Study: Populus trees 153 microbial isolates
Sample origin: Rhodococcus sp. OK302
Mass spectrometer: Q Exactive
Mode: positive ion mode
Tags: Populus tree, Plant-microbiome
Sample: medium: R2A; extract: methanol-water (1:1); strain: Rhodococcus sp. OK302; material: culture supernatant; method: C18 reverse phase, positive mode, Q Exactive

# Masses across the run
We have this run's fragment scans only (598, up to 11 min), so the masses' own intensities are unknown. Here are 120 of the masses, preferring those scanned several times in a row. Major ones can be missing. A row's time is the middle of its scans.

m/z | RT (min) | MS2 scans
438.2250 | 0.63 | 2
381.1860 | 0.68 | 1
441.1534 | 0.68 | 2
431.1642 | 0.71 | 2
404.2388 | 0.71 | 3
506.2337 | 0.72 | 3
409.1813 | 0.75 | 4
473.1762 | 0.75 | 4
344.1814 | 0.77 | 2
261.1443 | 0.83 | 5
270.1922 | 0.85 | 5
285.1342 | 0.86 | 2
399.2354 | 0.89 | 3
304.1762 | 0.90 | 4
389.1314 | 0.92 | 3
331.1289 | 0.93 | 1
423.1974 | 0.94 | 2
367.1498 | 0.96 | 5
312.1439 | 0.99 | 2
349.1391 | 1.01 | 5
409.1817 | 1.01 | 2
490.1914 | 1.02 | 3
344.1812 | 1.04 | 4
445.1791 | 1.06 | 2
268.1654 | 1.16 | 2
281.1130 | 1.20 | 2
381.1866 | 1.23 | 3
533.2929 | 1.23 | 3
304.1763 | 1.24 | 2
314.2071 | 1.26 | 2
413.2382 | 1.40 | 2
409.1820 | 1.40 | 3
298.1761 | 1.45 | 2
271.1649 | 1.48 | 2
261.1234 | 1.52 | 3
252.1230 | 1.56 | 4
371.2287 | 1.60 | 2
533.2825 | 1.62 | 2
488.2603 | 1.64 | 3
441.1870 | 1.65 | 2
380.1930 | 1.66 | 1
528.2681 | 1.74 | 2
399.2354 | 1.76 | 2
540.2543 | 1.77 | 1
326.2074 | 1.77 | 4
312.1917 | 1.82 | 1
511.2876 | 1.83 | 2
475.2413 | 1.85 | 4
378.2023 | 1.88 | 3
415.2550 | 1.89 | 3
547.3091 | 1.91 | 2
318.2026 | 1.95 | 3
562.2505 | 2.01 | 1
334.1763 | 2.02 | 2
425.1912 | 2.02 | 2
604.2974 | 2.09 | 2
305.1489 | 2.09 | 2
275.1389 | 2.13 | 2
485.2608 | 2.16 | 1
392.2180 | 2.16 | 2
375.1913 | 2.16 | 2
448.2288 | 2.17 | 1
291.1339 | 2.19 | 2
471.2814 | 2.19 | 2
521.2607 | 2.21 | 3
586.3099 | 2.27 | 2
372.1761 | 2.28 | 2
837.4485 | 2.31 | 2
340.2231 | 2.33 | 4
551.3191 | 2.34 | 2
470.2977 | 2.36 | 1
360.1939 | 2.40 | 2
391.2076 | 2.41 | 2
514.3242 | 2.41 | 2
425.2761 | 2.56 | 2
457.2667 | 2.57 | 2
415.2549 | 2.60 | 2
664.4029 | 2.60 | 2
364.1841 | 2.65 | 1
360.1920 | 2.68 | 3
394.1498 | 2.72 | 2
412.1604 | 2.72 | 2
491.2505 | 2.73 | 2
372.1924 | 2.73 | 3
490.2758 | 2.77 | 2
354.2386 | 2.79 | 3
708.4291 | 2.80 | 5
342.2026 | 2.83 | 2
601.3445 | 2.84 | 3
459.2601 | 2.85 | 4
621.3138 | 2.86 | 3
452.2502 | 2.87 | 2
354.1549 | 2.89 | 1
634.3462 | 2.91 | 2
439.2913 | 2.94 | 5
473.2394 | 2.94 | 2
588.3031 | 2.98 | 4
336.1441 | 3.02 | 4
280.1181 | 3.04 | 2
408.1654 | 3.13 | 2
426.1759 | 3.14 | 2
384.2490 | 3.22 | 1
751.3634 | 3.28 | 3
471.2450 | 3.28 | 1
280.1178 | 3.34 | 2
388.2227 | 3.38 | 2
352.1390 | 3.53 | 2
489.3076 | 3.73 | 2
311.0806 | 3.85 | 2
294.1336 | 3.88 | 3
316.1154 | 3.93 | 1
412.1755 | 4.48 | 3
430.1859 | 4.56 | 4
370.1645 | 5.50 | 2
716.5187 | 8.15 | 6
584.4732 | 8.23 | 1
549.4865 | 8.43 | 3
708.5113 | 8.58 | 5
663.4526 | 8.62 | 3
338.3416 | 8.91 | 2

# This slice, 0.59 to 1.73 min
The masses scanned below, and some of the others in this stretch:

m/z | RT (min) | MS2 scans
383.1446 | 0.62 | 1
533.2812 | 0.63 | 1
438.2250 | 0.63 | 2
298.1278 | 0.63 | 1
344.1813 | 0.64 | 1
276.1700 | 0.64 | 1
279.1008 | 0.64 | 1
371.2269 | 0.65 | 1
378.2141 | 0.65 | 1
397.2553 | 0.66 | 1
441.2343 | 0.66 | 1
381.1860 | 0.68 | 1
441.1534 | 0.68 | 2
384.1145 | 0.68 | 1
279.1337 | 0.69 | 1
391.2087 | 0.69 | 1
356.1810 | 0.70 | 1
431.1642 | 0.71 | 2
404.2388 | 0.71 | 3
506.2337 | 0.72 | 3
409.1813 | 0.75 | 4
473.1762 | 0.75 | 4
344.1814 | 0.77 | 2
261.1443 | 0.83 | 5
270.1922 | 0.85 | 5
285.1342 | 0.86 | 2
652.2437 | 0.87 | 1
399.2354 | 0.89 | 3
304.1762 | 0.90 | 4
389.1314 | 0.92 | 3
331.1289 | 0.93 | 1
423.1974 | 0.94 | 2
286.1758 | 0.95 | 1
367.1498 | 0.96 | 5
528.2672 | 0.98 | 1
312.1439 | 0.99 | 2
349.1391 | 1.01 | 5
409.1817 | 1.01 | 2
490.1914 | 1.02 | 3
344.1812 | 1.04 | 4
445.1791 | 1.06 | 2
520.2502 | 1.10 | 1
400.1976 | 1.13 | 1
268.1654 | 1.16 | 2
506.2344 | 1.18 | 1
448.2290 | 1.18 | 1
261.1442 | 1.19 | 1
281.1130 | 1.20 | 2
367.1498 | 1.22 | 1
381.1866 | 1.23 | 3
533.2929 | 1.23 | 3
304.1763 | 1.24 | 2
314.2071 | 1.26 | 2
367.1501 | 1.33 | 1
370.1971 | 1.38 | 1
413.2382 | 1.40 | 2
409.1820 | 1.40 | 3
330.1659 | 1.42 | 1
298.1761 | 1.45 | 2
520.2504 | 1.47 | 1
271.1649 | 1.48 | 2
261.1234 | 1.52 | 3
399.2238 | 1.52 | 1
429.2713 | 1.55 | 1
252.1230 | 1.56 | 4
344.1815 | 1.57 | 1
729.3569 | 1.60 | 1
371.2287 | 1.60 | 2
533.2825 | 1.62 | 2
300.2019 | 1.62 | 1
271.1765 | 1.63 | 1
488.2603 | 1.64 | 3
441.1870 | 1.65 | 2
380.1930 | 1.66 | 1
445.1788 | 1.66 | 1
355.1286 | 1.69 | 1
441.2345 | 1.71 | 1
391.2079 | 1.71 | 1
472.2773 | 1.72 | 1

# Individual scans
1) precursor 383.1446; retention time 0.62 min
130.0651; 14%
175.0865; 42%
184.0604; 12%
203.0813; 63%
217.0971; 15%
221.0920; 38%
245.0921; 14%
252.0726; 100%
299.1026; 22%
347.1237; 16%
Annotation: Tentative composition C17H23N2O8+.
Peaks: 347.1237 C17H19N2O6+ | 299.1026 C16H15N2O4+ | 252.0726 C8H14NO8+ | 245.0921 C13H13N2O3+ | 221.0920 C11H13N2O3+ | 217.0971 C12H13N2O2+ | 203.0813 C11H11N2O2+ | 184.0604 C8H10NO4+ | 175.0865 C10H11N2O+ | 130.0651 C9H8N+

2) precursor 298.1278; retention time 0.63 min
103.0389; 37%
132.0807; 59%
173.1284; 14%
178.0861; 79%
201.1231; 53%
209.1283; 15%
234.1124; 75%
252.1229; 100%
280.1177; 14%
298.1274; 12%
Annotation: C14H20NO6+; most likely C14H19NO6 as [M+H]+. No structure assigned. Likely class: Carboxylic acids and derivatives.
Peaks: 298.1274 C14H20NO6+ precursor | 280.1177 C14H18NO5+ | 252.1229 C13H18NO4+ | 234.1124 C13H16NO3+ | 178.0861 C10H12NO2+ | 132.0807 C9H10N+ | 103.0389 C4H7O3+

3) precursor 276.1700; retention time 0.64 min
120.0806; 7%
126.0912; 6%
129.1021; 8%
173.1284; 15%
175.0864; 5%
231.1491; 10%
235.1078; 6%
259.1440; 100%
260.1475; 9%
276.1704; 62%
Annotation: Composition C15H22N3O2+; not identified further.
Chance of each structure for C15H21N3O2 [M+H]+: 0.39 3-(4-aminobutyl)-6-benzylpiperazine-2,5-dione, NCCCCC1NC(=O)C(Cc2ccccc2)NC1=O | 0.61 something else
Peaks: 276.1704 C15H22N3O2+ precursor | 259.1440 C15H19N2O2+ | 231.1491 C14H19N2O+ | 175.0864 C10H11N2O+ | 173.1284 C8H17N2O2+ | 129.1021 C6H13N2O+ | 126.0912 C7H12NO+ | 120.0806 C8H10N+

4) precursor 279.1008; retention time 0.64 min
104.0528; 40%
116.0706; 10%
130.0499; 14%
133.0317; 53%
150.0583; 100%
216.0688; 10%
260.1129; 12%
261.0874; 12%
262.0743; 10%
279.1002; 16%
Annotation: C10H18N2O5S, [M+H]+: gamma-Glutamylmethionine or an isomer (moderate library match). CSCCC(NC(=O)CCC(N)C(=O)O)C(=O)O. Belongs to Organic acids and derivatives > Carboxylic acids and derivatives.
Peaks: 279.1002 C10H19N2O5S+ precursor | 262.0743 C10H16NO5S+ | 216.0688 C9H14NO3S+ | 150.0583 C5H12NO2S+ | 133.0317 C5H9O2S+ | 130.0499 C5H8NO3+ | 104.0528 C4H10NS+

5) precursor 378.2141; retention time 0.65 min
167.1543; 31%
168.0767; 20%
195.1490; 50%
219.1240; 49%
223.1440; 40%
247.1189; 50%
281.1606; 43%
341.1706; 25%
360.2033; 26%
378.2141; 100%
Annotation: Tentative composition C18H28N5O4+.
Peaks: 378.2141 C18H28N5O4+ precursor | 360.2033 C18H26N5O3+ | 281.1606 C13H21N4O3+ | 247.1189 C12H15N4O2+ | 223.1440 C12H19N2O2+ | 219.1240 C11H15N4O+ | 195.1490 C11H19N2O+ | 168.0767 C7H10N3O2+ | 167.1543 C10H19N2+

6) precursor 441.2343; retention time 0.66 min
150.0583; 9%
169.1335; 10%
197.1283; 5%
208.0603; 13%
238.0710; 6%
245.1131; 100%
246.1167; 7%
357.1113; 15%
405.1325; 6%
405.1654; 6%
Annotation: C20H33N4O7+; most likely C20H32N4O7 as [M+H]+. No structure assigned. Likely class: Polypeptides.
Peaks: 245.1131 C10H17N2O5+ | 238.0710 C11H12NO5+ | 208.0603 C10H10NO4+ | 197.1283 C10H17N2O2+ | 169.1335 C9H17N2O+

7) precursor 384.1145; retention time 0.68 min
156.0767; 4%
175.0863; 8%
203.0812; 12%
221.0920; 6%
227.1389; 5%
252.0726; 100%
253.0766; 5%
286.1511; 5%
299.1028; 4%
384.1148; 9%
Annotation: Tentative: S-N6-succinyladenosine (C14H17N5O8, [M+H]+), O=C(O)CC(Nc1ncnc2c1ncn2C1OC(CO)C(O)C1O)C(=O)O, or a close isomer.
Peaks: 384.1148 C14H18N5O8+ precursor | 252.0726 C9H10N5O4+

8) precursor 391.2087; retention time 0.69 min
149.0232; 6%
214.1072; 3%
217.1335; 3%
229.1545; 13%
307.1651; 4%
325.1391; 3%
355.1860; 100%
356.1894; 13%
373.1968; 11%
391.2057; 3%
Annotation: C17H31N2O8+; most likely C17H30N2O8 as [M+H]+. No structure assigned. Likely class: Carboxylic acids and derivatives.
Chance of each structure for C17H30N2O8 [M+H]+: 0.11 CC(C)CC(NC(=O)C1CCCN1CC(=O)C(O)C(O)C(O)CO)C(=O)O (in silico) | 0.03 CCC(C)C(NC(=O)C1CCCN1CC(=O)C(O)C(O)C(O)CO)C(=O)O (in silico) | 0.86 something else
Peaks: 391.2057 C17H31N2O8+ precursor | 373.1968 C17H29N2O7+ | 355.1860 C17H27N2O6+ | 307.1651 C16H23N2O4+ | 229.1545 C11H21N2O3+ | 149.0232 C8H5O3+

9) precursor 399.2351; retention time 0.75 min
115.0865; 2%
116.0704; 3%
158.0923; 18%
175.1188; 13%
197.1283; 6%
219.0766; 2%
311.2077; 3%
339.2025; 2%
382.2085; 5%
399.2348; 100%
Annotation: C17H31N6O5+; most likely C17H30N6O5 as [M+H]+. No structure assigned.
Peaks: 399.2348 C17H31N6O5+ precursor | 382.2085 C17H28N5O5+ | 339.2025 C16H27N4O4+ | 311.2077 C15H27N4O3+ | 219.0766 C11H11N2O3+ | 197.1283 C10H17N2O2+ | 175.1188 C6H15N4O2+ | 158.0923 C6H12N3O2+ | 116.0704 C5H10NO2+ | 115.0865 C5H11N2O+

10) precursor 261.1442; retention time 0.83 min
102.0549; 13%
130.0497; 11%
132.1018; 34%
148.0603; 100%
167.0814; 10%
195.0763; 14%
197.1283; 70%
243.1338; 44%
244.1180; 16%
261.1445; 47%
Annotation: Composition C11H21N2O5+; not identified further. Likely class: Carboxylic acids and derivatives.
Peaks: 261.1445 C11H21N2O5+ precursor | 244.1180 C11H18NO5+ | 243.1338 C11H19N2O4+ | 197.1283 C10H17N2O2+ | 195.0763 C9H11N2O3+ | 167.0814 C8H11N2O2+ | 148.0603 C5H10NO4+ | 132.1018 C6H14NO2+ | 130.0497 C5H8NO3+ | 102.0549 C4H8NO2+

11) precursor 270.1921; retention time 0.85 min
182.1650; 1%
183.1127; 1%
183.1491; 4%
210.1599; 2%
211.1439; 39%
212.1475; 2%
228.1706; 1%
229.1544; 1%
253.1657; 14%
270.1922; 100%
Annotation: C12H24N5O2+; most likely C12H23N5O2 as [M+H]+. No structure assigned. Likely class: Carboxylic acids and derivatives.
Chance of each structure for C12H23N5O2 [M+H]+: 0.42 cyclo(L-Leu-Arg), CC(C)CC1NC(=O)C(CCCNC(=N)N)NC1=O | 0.04 CCC(C)C1NC(=O)C(CCCNC(=N)N)NC1=O (in silico) | 0.54 something else
Peaks: 270.1922 C12H24N5O2+ precursor | 253.1657 C12H21N4O2+ | 211.1439 C11H19N2O2+ | 210.1599 C11H20N3O+ | 183.1491 C10H19N2O+

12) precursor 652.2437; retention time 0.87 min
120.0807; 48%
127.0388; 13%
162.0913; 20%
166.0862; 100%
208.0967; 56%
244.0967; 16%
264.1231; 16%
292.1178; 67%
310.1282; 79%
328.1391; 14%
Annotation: C27H42NO17+; most likely C27H41NO17 as [M+H]+. No structure assigned.
Peaks: 328.1391 C15H22NO7+ | 310.1282 C15H20NO6+ | 292.1178 C15H18NO5+ | 264.1231 C14H18NO4+ | 244.0967 C14H14NO3+ | 208.0967 C11H14NO3+ | 166.0862 C9H12NO2+ | 162.0913 C10H12NO+ | 127.0388 C6H7O3+ | 120.0807 C8H10N+

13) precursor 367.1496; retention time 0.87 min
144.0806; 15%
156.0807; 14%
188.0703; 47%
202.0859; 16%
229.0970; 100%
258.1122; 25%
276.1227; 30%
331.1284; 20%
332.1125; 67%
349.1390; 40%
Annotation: [M+H]+ of C17H22N2O7; probably 1-beta-D-Glucopyranosyl-L-tryptophan, NC(Cc1cn(C2OC(CO)C(O)C(O)C2O)c2ccccc12)C(=O)O or a near isomer.
Peaks: 349.1390 C17H21N2O6+ | 332.1125 C17H18NO6+ | 331.1284 C17H19N2O5+ | 276.1227 C15H18NO4+ | 258.1122 C15H16NO3+ | 229.0970 C13H13N2O2+ | 202.0859 C12H12NO2+ | 188.0703 C11H10NO2+ | 156.0807 C11H10N+ | 144.0806 C10H10N+

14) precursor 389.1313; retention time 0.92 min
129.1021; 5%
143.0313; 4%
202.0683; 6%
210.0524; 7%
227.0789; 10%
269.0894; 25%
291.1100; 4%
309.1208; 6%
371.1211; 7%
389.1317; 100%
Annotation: Appears at about the same time as scan 13, and together they fit one molecule, C17H22N2O7, as [M+H]+ there and [M+Na]+ here. The ion is then C17H22N2NaO7+.
Chance of each structure for C17H22N2O7 [M+Na]+: 0.07 O=CC(NC(Cc1c[nH]c2ccccc12)C(=O)O)C(O)C(O)C(O)CO (in silico) | 0.06 O=C(O)C(CC1=C2C=CC=CC2N=C1)NCC1(O)OCC(O)C(O)C1O | 0.87 something else
Peaks: 389.1317 C17H22N2NaO7+ precursor | 371.1211 C17H20N2NaO6+ | 309.1208 C16H18N2NaO3+ | 269.0894 C13H14N2NaO3+ | 227.0789 C11H12N2NaO2+ | 210.0524 C11H9NNaO2+ | 202.0683 C6H13NNaO5+ | 143.0313 C4H8NaO4+ | 129.1021 C6H13N2O+

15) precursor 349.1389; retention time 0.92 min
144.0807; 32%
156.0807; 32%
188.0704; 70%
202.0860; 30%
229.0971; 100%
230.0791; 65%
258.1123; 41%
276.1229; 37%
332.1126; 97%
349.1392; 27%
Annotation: Appears at about the same time as scan 13, and the two masses fit one molecule, C17H22N2O7, as [M+H]+ there and [M+H-H2O]+ here. The ion is then C17H21N2O6+.
Peaks: 349.1392 C17H21N2O6+ precursor | 332.1126 C17H18NO6+ | 276.1229 C15H18NO4+ | 258.1123 C15H16NO3+ | 230.0791 C10H14O6+• | 229.0971 C13H13N2O2+ | 202.0860 C12H12NO2+ | 188.0704 C11H10NO2+ | 156.0807 C11H10N+ | 144.0807 C10H10N+

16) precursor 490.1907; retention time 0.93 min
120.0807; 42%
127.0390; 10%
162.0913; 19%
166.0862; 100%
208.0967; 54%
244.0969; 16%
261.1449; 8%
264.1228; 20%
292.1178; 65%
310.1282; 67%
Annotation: C21H32NO12+; most likely C21H31NO12 as [M+H]+. No structure assigned. Likely class: Carboxylic acids and derivatives.
Chance of each structure for C21H31NO12 [M+H]+: 0.09 O=C(O)C(Cc1ccccc1)NCC1(O)OCC(O)C(OC2OC(CO)C(O)C(O)C2O)C1O | 0.03 O=C(O)C(Cc1ccccc1)NC1OC(CO)C(OC2OC(CO)C(O)C(O)C2O)C(O)C1O | 0.88 something else
Peaks: 310.1282 C15H20NO6+ | 292.1178 C15H18NO5+ | 264.1228 C14H18NO4+ | 244.0969 C14H14NO3+ | 208.0967 C11H14NO3+ | 166.0862 C9H12NO2+ | 162.0913 C10H12NO+ | 127.0390 C6H7O3+ | 120.0807 C8H10N+

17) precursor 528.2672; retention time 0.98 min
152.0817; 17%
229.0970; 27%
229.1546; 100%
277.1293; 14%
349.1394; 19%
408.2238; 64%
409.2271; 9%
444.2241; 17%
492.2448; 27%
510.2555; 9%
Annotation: Tentative composition C23H38N5O9+. Another ion of the same compound would help confirm this.
Peaks: 510.2555 C23H36N5O8+ | 492.2448 C23H34N5O7+ | 349.1394 C17H21N2O6+ | 229.1546 C11H21N2O3+ | 229.0970 C13H13N2O2+ | 152.0817 C7H10N3O+

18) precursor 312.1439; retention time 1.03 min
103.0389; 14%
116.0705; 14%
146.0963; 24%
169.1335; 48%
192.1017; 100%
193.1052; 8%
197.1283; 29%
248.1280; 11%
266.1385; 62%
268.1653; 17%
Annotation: C15H22NO6+; most likely C15H21NO6 as [M+H]+. No structure assigned.
Peaks: 266.1385 C14H20NO4+ | 248.1280 C14H18NO3+ | 192.1017 C11H14NO2+ | 146.0963 C10H12N+ | 116.0705 C5H10NO2+ | 103.0389 C4H7O3+

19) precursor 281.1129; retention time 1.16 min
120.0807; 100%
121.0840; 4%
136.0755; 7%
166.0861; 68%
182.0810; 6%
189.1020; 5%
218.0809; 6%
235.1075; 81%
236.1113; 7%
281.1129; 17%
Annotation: Formula C13H16N2O5, ion [M+H]+. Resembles Asp-Phe (C(=O)(O)CC(N)C(=O)NC(Cc1ccccc1)C(=O)O) but not peak for peak; possibly an isomer. Compound class: Organic acids and derivatives > Carboxylic acids and derivatives.
Peaks: 281.1129 C13H17N2O5+ precursor | 235.1075 C12H15N2O3+ | 166.0861 C9H12NO2+ | 120.0807 C8H10N+

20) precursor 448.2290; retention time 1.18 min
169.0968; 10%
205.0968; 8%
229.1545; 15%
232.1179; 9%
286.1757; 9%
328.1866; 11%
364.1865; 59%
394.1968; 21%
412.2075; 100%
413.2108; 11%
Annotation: C19H34N3O9+; most likely C19H33N3O9 as [M+H]+. No structure assigned. Likely class: Carboxylic acids and derivatives.
Peaks: 412.2075 C19H30N3O7+ | 394.1968 C19H28N3O6+ | 364.1865 C18H26N3O5+ | 328.1866 C15H26N3O5+ | 286.1757 C13H24N3O4+ | 232.1179 C10H18NO5+ | 229.1545 C11H21N2O3+ | 205.0968 C11H13N2O2+ | 169.0968 C8H13N2O2+

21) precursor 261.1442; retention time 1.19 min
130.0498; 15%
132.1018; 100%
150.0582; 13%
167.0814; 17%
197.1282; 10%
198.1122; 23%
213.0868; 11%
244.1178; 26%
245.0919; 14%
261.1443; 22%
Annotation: Composition C11H21N2O5+; not identified further.
Peaks: 261.1443 C11H21N2O5+ precursor | 244.1178 C11H18NO5+ | 213.0868 C9H13N2O4+ | 198.1122 C10H16NO3+ | 197.1282 C10H17N2O2+ | 167.0814 C8H11N2O2+ | 132.1018 C6H14NO2+ | 130.0498 C5H8NO3+

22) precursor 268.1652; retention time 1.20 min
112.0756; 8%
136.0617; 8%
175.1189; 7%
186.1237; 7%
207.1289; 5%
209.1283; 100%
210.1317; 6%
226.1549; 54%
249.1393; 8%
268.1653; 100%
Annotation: C13H22N3O3+; most likely C13H21N3O3 as [M+H]+. No structure assigned. Likely class: Carboxylic acids and derivatives.
Chance of each structure for C13H21N3O3 [M+H]+: 0.21 CC(=O)NCCCCC1NC(=O)C2CCCN2C1=O (in silico) | 0.79 something else
Peaks: 268.1653 C13H22N3O3+ precursor | 226.1549 C11H20N3O2+ | 209.1283 C11H17N2O2+ | 186.1237 C8H16N3O2+ | 112.0756 C6H10NO+

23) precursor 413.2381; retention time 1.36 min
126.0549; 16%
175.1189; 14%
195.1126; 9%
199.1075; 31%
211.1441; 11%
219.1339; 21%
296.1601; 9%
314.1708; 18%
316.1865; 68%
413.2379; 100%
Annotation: C19H33N4O6+; most likely C19H32N4O6 as [M+H]+. No structure assigned. Likely class: Polypeptides.
Chance of each structure for C19H32N4O6 [M+H]+: 0.20 CC(C)C(NC(=O)C(NC(=O)C1CCCN1C(=O)C1CCCN1)C(C)O)C(=O)O (in silico) | 0.80 something else
Peaks: 413.2379 C19H33N4O6+ precursor | 316.1865 C14H26N3O5+ | 314.1708 C14H24N3O5+ | 296.1601 C14H22N3O4+ | 219.1339 C9H19N2O4+ | 211.1441 C11H19N2O2+ | 199.1075 C9H15N2O3+ | 195.1126 C10H15N2O2+ | 175.1189 C6H15N4O2+ | 126.0549 C6H8NO2+

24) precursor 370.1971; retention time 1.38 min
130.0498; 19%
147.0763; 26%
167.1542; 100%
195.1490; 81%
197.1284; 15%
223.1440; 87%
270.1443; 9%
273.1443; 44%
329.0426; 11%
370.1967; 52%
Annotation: Composition C17H28N3O6+; not identified further.
Peaks: 370.1967 C17H28N3O6+ precursor | 273.1443 C12H21N2O5+ | 270.1443 C12H20N3O4+ | 223.1440 C12H19N2O2+ | 197.1284 C10H17N2O2+ | 195.1490 C11H19N2O+ | 167.1542 C10H19N2+ | 147.0763 C5H11N2O3+ | 130.0498 C5H8NO3+

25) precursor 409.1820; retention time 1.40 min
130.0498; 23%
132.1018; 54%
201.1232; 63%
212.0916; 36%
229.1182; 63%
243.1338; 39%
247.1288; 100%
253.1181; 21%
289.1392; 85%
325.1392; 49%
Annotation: C16H29N2O10+; most likely C16H28N2O10 as [M+H]+. No structure assigned.
Peaks: 325.1392 C15H21N2O6+ | 289.1392 C12H21N2O6+ | 247.1288 C10H19N2O5+ | 243.1338 C11H19N2O4+ | 229.1182 C10H17N2O4+ | 212.0916 C10H14NO4+ | 201.1232 C9H17N2O3+ | 132.1018 C6H14NO2+ | 130.0498 C5H8NO3+

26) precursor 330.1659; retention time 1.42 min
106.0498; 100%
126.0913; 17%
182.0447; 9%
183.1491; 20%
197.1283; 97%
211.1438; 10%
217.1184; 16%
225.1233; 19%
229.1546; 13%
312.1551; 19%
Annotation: C14H24N3O6+; most likely C14H23N3O6 as [M+H]+. No structure assigned.
Peaks: 312.1551 C14H22N3O5+ | 229.1546 C11H21N2O3+ | 225.1233 C11H17N2O3+ | 217.1184 C9H17N2O4+ | 211.1438 C11H19N2O2+ | 197.1283 C10H17N2O2+ | 183.1491 C10H19N2O+ | 182.0447 C8H8NO4+ | 126.0913 C7H12NO+ | 106.0498 C3H8NO3+

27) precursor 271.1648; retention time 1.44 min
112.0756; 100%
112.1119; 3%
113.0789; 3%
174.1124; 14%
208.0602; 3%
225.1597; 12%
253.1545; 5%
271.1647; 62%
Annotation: C13H23N2O4+; most likely C13H22N2O4 as [M+H]+. No structure assigned.
Peaks: 271.1647 C13H23N2O4+ precursor | 253.1545 C13H21N2O3+ | 225.1597 C12H21N2O2+ | 174.1124 C8H16NO3+ | 112.0756 C6H10NO+

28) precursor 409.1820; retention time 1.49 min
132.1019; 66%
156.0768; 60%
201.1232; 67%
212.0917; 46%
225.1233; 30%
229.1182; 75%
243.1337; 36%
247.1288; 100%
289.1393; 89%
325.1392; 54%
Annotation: C16H29N2O10+; most likely C16H28N2O10 as [M+H]+. No structure assigned.
Peaks: 325.1392 C15H21N2O6+ | 289.1393 C12H21N2O6+ | 247.1288 C10H19N2O5+ | 243.1337 C11H19N2O4+ | 229.1182 C10H17N2O4+ | 225.1233 C11H17N2O3+ | 212.0917 C10H14NO4+ | 201.1232 C9H17N2O3+ | 132.1019 C6H14NO2+

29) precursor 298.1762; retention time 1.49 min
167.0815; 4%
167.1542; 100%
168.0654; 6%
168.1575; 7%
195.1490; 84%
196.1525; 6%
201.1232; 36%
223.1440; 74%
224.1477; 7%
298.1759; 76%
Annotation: Tentative composition C14H24N3O4+.
Peaks: 298.1759 C14H24N3O4+ precursor | 223.1440 C12H19N2O2+ | 201.1232 C9H17N2O3+ | 195.1490 C11H19N2O+ | 168.0654 C8H10NO3+ | 167.1542 C10H19N2+ | 167.0815 C8H11N2O2+

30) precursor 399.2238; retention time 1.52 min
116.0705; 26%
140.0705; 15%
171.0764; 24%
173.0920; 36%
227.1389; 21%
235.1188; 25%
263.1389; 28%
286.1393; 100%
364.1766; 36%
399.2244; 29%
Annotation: C18H31N4O6+; most likely C18H30N4O6 as [M+H]+. No structure assigned.
Peaks: 399.2244 C18H31N4O6+ precursor | 286.1393 C12H20N3O5+ | 263.1389 C14H19N2O3+ | 227.1389 C11H19N2O3+ | 173.0920 C7H13N2O3+ | 171.0764 C7H11N2O3+ | 140.0705 C7H10NO2+ | 116.0705 C5H10NO2+

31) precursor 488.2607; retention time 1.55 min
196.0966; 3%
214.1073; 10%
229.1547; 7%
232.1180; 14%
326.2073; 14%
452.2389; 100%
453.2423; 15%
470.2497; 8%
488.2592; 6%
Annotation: Tentative composition C22H38N3O9+. This scan alone may not settle the call.
Peaks: 488.2592 C22H38N3O9+ precursor | 470.2497 C22H36N3O8+ | 452.2389 C22H34N3O7+ | 326.2073 C16H28N3O4+ | 232.1180 C10H18NO5+ | 229.1547 C11H21N2O3+ | 214.1073 C10H16NO4+

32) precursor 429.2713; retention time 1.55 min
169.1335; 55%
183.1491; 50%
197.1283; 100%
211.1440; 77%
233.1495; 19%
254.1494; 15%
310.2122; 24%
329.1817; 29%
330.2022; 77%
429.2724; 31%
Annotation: Composition C20H37N4O6+; not identified further. Likely class: Polypeptides.
Peaks: 429.2724 C20H37N4O6+ precursor | 330.2022 C15H28N3O5+ | 329.1817 C14H25N4O5+ | 310.2122 C16H28N3O3+ | 254.1494 C12H20N3O3+ | 233.1495 C10H21N2O4+ | 211.1440 C11H19N2O2+ | 197.1283 C10H17N2O2+ | 183.1491 C10H19N2O+ | 169.1335 C9H17N2O+

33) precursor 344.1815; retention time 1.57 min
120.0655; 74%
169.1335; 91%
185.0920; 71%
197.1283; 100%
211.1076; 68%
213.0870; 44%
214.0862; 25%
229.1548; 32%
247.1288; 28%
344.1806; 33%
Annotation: C15H26N3O6+; most likely C15H25N3O6 as [M+H]+. No structure assigned.
Peaks: 344.1806 C15H26N3O6+ precursor | 247.1288 C10H19N2O5+ | 229.1548 C11H21N2O3+ | 214.0862 C13H12NO2+ | 213.0870 C9H13N2O4+ | 211.1076 C10H15N2O3+ | 197.1283 C10H17N2O2+ | 185.0920 C8H13N2O3+ | 169.1335 C9H17N2O+ | 120.0655 C4H10NO3+

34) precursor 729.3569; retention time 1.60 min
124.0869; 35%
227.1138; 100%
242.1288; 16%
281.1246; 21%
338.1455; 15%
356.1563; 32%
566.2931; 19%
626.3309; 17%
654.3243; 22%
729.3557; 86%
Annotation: C34H49N8O10+; most likely C34H48N8O10 as [M+H]+. No structure assigned. Likely class: Polypeptides.
Peaks: 729.3557 C34H49N8O10+ precursor | 654.3243 C32H44N7O8+ | 626.3309 C31H44N7O7+ | 566.2931 C25H40N7O8+ | 281.1246 C12H17N4O4+ | 242.1288 C14H16N3O+ | 227.1138 C9H15N4O3+ | 124.0869 C6H10N3+

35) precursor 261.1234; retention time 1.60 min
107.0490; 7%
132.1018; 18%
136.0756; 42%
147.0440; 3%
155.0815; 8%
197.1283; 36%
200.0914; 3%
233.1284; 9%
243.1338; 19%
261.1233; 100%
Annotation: Composition C14H17N2O3+; not identified further. Possibly formed in the source.

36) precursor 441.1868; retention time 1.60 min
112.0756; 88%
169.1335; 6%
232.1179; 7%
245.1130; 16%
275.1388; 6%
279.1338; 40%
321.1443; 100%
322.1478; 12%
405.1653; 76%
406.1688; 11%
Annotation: C20H29N2O9+; most likely C20H28N2O9 as [M+H]+. No structure assigned. Likely class: Carboxylic acids and derivatives.
Peaks: 405.1653 C20H25N2O7+ | 321.1443 C16H21N2O5+ | 279.1338 C14H19N2O4+ | 275.1388 C15H19N2O3+ | 245.1130 C10H17N2O5+ | 232.1179 C10H18NO5+ | 169.1335 C9H17N2O+ | 112.0756 C6H10NO+

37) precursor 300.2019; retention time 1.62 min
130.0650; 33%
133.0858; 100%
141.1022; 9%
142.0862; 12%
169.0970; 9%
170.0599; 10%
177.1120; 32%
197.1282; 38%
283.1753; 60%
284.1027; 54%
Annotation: Composition C12H30NO7+; not identified further.
Peaks: 283.1753 C12H27O7+ | 133.0858 C6H13O3+

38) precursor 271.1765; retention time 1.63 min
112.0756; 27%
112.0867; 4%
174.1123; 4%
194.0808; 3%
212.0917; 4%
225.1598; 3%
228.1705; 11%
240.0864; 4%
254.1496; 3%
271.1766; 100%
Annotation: Tentative composition C12H23N4O3+.
Peaks: 271.1766 C12H23N4O3+ precursor | 254.1496 C12H20N3O3+ | 228.1705 C11H22N3O2+ | 174.1123 C8H16NO3+ | 112.0867 C5H10N3+ | 112.0756 C6H10NO+

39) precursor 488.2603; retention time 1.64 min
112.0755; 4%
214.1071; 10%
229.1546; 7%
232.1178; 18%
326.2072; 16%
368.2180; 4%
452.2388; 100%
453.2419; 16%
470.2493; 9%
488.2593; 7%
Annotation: Tentative composition C22H38N3O9+. This scan alone may not settle the call.
Peaks: 488.2593 C22H38N3O9+ precursor | 470.2493 C22H36N3O8+ | 452.2388 C22H34N3O7+ | 326.2072 C16H28N3O4+ | 232.1178 C10H18NO5+ | 229.1546 C11H21N2O3+ | 214.1071 C10H16NO4+

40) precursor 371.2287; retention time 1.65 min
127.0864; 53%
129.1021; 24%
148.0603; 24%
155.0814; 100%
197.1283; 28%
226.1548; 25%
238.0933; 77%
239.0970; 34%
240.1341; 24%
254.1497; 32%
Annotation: C17H31N4O5+; most likely C17H30N4O5 as [M+H]+. No structure assigned. Likely class: Polypeptides.
Chance of each structure for C17H30N4O5 [M+H]+: 0.16 CC(C)C(NC(=O)C(NC(=O)C1CCCN1C(=O)CN)C(C)C)C(=O)O (in silico) | 0.84 something else
Peaks: 254.1497 C12H20N3O3+ | 240.1341 C11H18N3O3+ | 226.1548 C11H20N3O2+ | 197.1283 C10H17N2O2+ | 155.0814 C7H11N2O2+ | 148.0603 C5H10NO4+ | 129.1021 C6H13N2O+ | 127.0864 C6H11N2O+

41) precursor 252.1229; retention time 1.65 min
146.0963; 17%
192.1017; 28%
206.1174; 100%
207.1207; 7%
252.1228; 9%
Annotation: C13H18NO4+; most likely C13H17NO4 as [M+H]+. No structure assigned. Likely class: Carboxylic acids and derivatives.
Chance of each structure for C13H17NO4 [M+H]+: 0.10 COC(=O)C(C)NC(Cc1ccccc1)C(=O)O (in silico) | 0.08 1-methyl hydrogen 3-phenyl-2(s),2'(s)-iminodipropionate, COC(=O)C(Cc1ccccc1)NC(C)C(=O)O | 0.04 CC(CC(=O)O)NC(Cc1ccccc1)C(=O)O (in silico) | 0.78 something else
Peaks: 252.1228 C13H18NO4+ precursor | 206.1174 C12H16NO2+ | 192.1017 C11H14NO2+ | 146.0963 C10H12N+

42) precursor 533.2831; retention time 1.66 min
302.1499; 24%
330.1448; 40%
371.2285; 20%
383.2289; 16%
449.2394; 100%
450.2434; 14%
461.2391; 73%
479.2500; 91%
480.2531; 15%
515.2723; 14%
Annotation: Precursor loses H2O to 515.2723.

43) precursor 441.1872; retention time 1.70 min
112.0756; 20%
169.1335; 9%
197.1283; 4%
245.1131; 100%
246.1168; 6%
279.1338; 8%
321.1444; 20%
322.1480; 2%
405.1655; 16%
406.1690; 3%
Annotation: Tentative composition C20H29N2O9+.
Peaks: 405.1655 C20H25N2O7+ | 321.1444 C16H21N2O5+ | 279.1338 C14H19N2O4+ | 245.1131 C10H17N2O5+ | 197.1283 C10H17N2O2+ | 169.1335 C9H17N2O+ | 112.0756 C6H10NO+

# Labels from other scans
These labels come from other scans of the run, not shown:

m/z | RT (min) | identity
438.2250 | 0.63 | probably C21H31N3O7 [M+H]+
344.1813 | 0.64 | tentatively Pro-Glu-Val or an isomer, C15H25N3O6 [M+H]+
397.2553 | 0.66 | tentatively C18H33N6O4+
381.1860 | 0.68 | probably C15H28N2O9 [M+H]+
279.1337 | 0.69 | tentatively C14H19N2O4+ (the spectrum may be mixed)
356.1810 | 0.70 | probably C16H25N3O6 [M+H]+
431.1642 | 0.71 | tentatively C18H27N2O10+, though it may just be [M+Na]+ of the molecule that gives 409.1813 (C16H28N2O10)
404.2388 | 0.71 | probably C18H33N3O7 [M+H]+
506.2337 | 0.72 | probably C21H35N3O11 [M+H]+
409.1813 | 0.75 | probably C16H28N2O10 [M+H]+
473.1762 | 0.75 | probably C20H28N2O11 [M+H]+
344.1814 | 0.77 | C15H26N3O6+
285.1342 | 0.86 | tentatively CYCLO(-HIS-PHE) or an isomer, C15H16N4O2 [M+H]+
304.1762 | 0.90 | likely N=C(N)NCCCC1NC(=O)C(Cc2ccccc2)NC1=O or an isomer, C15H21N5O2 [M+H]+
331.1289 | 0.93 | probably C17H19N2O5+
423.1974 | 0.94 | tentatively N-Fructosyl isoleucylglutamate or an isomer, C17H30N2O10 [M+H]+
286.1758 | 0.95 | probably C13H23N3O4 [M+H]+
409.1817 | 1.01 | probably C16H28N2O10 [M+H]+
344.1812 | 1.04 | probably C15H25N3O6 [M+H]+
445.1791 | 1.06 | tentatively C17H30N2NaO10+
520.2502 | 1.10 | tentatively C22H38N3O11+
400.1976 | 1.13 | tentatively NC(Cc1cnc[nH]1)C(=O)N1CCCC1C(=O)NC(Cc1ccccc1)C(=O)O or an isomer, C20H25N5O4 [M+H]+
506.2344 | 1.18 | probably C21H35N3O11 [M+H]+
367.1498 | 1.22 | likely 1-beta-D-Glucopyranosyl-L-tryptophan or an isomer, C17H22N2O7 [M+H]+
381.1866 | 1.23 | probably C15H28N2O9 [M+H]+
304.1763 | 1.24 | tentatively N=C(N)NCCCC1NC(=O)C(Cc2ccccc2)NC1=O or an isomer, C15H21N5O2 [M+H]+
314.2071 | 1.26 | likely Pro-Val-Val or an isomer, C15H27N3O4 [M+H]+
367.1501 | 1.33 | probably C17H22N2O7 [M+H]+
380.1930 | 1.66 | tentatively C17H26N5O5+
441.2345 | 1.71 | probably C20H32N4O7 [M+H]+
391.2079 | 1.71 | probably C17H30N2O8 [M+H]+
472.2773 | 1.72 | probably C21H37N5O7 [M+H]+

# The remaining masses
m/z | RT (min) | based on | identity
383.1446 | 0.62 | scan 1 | tentatively C17H23N2O8+
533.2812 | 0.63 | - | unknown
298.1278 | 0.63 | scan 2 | probably C14H19NO6 [M+H]+
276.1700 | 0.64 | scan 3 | C15H22N3O2+
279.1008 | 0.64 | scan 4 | tentatively gamma-Glutamylmethionine or an isomer, C10H18N2O5S [M+H]+
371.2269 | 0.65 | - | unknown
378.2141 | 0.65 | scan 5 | tentatively C18H28N5O4+
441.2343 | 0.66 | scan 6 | probably C20H32N4O7 [M+H]+
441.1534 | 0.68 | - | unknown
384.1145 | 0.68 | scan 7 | tentatively S-N6-succinyladenosine or an isomer, C14H17N5O8 [M+H]+
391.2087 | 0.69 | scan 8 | probably C17H30N2O8 [M+H]+
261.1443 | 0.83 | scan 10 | C11H21N2O5+
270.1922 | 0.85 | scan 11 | probably C12H23N5O2 [M+H]+
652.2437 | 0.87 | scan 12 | probably C27H41NO17 [M+H]+
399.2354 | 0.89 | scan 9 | probably C17H30N6O5 [M+H]+
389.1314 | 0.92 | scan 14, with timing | probably [M+Na]+ of the molecule that gives 367.1498 (likely 1-beta-D-Glucopyranosyl-L-tryptophan or an isomer)
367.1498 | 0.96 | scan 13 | likely 1-beta-D-Glucopyranosyl-L-tryptophan or an isomer, C17H22N2O7 [M+H]+
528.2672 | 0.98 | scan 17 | tentatively C23H38N5O9+
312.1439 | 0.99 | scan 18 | probably C15H21NO6 [M+H]+
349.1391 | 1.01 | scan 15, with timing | probably [M+H-H2O]+ of the molecule that gives 367.1498 (likely 1-beta-D-Glucopyranosyl-L-tryptophan or an isomer)
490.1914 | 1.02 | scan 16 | probably C21H31NO12 [M+H]+
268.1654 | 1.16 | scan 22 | probably C13H21N3O3 [M+H]+
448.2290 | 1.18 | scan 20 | probably C19H33N3O9 [M+H]+
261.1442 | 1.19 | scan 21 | C11H21N2O5+
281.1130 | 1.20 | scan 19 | tentatively Asp-Phe or an isomer, C13H16N2O5 [M+H]+
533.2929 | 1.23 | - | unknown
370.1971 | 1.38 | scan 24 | C17H28N3O6+
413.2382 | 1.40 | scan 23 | probably C19H32N4O6 [M+H]+
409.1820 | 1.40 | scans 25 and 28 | probably C16H28N2O10 [M+H]+
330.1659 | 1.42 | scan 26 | probably C14H23N3O6 [M+H]+
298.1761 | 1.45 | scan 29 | tentatively C14H24N3O4+
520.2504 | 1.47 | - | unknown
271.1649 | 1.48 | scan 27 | probably C13H22N2O4 [M+H]+
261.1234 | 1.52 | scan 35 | probably C14H17N2O3+
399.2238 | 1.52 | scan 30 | probably C18H30N4O6 [M+H]+
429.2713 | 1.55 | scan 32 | C20H37N4O6+
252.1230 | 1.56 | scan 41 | probably C13H17NO4 [M+H]+
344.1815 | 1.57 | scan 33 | probably C15H25N3O6 [M+H]+
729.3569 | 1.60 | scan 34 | probably C34H48N8O10 [M+H]+
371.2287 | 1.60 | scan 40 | probably C17H30N4O5 [M+H]+
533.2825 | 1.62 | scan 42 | unknown
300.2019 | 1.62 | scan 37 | C12H30NO7+
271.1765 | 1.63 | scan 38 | tentatively C12H23N4O3+
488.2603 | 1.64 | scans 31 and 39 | tentatively C22H38N3O9+
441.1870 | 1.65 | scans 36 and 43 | probably C20H28N2O9 [M+H]+
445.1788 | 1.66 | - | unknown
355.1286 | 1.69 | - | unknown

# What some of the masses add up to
- At 0.96 min, 3 masses probably come from one molecule, likely 1-beta-D-Glucopyranosyl-L-tryptophan or an isomer (C17H22N2O7): 367.1498 [M+H]+, 389.1314 [M+Na]+ and 349.1391 [M+H-H2O]+.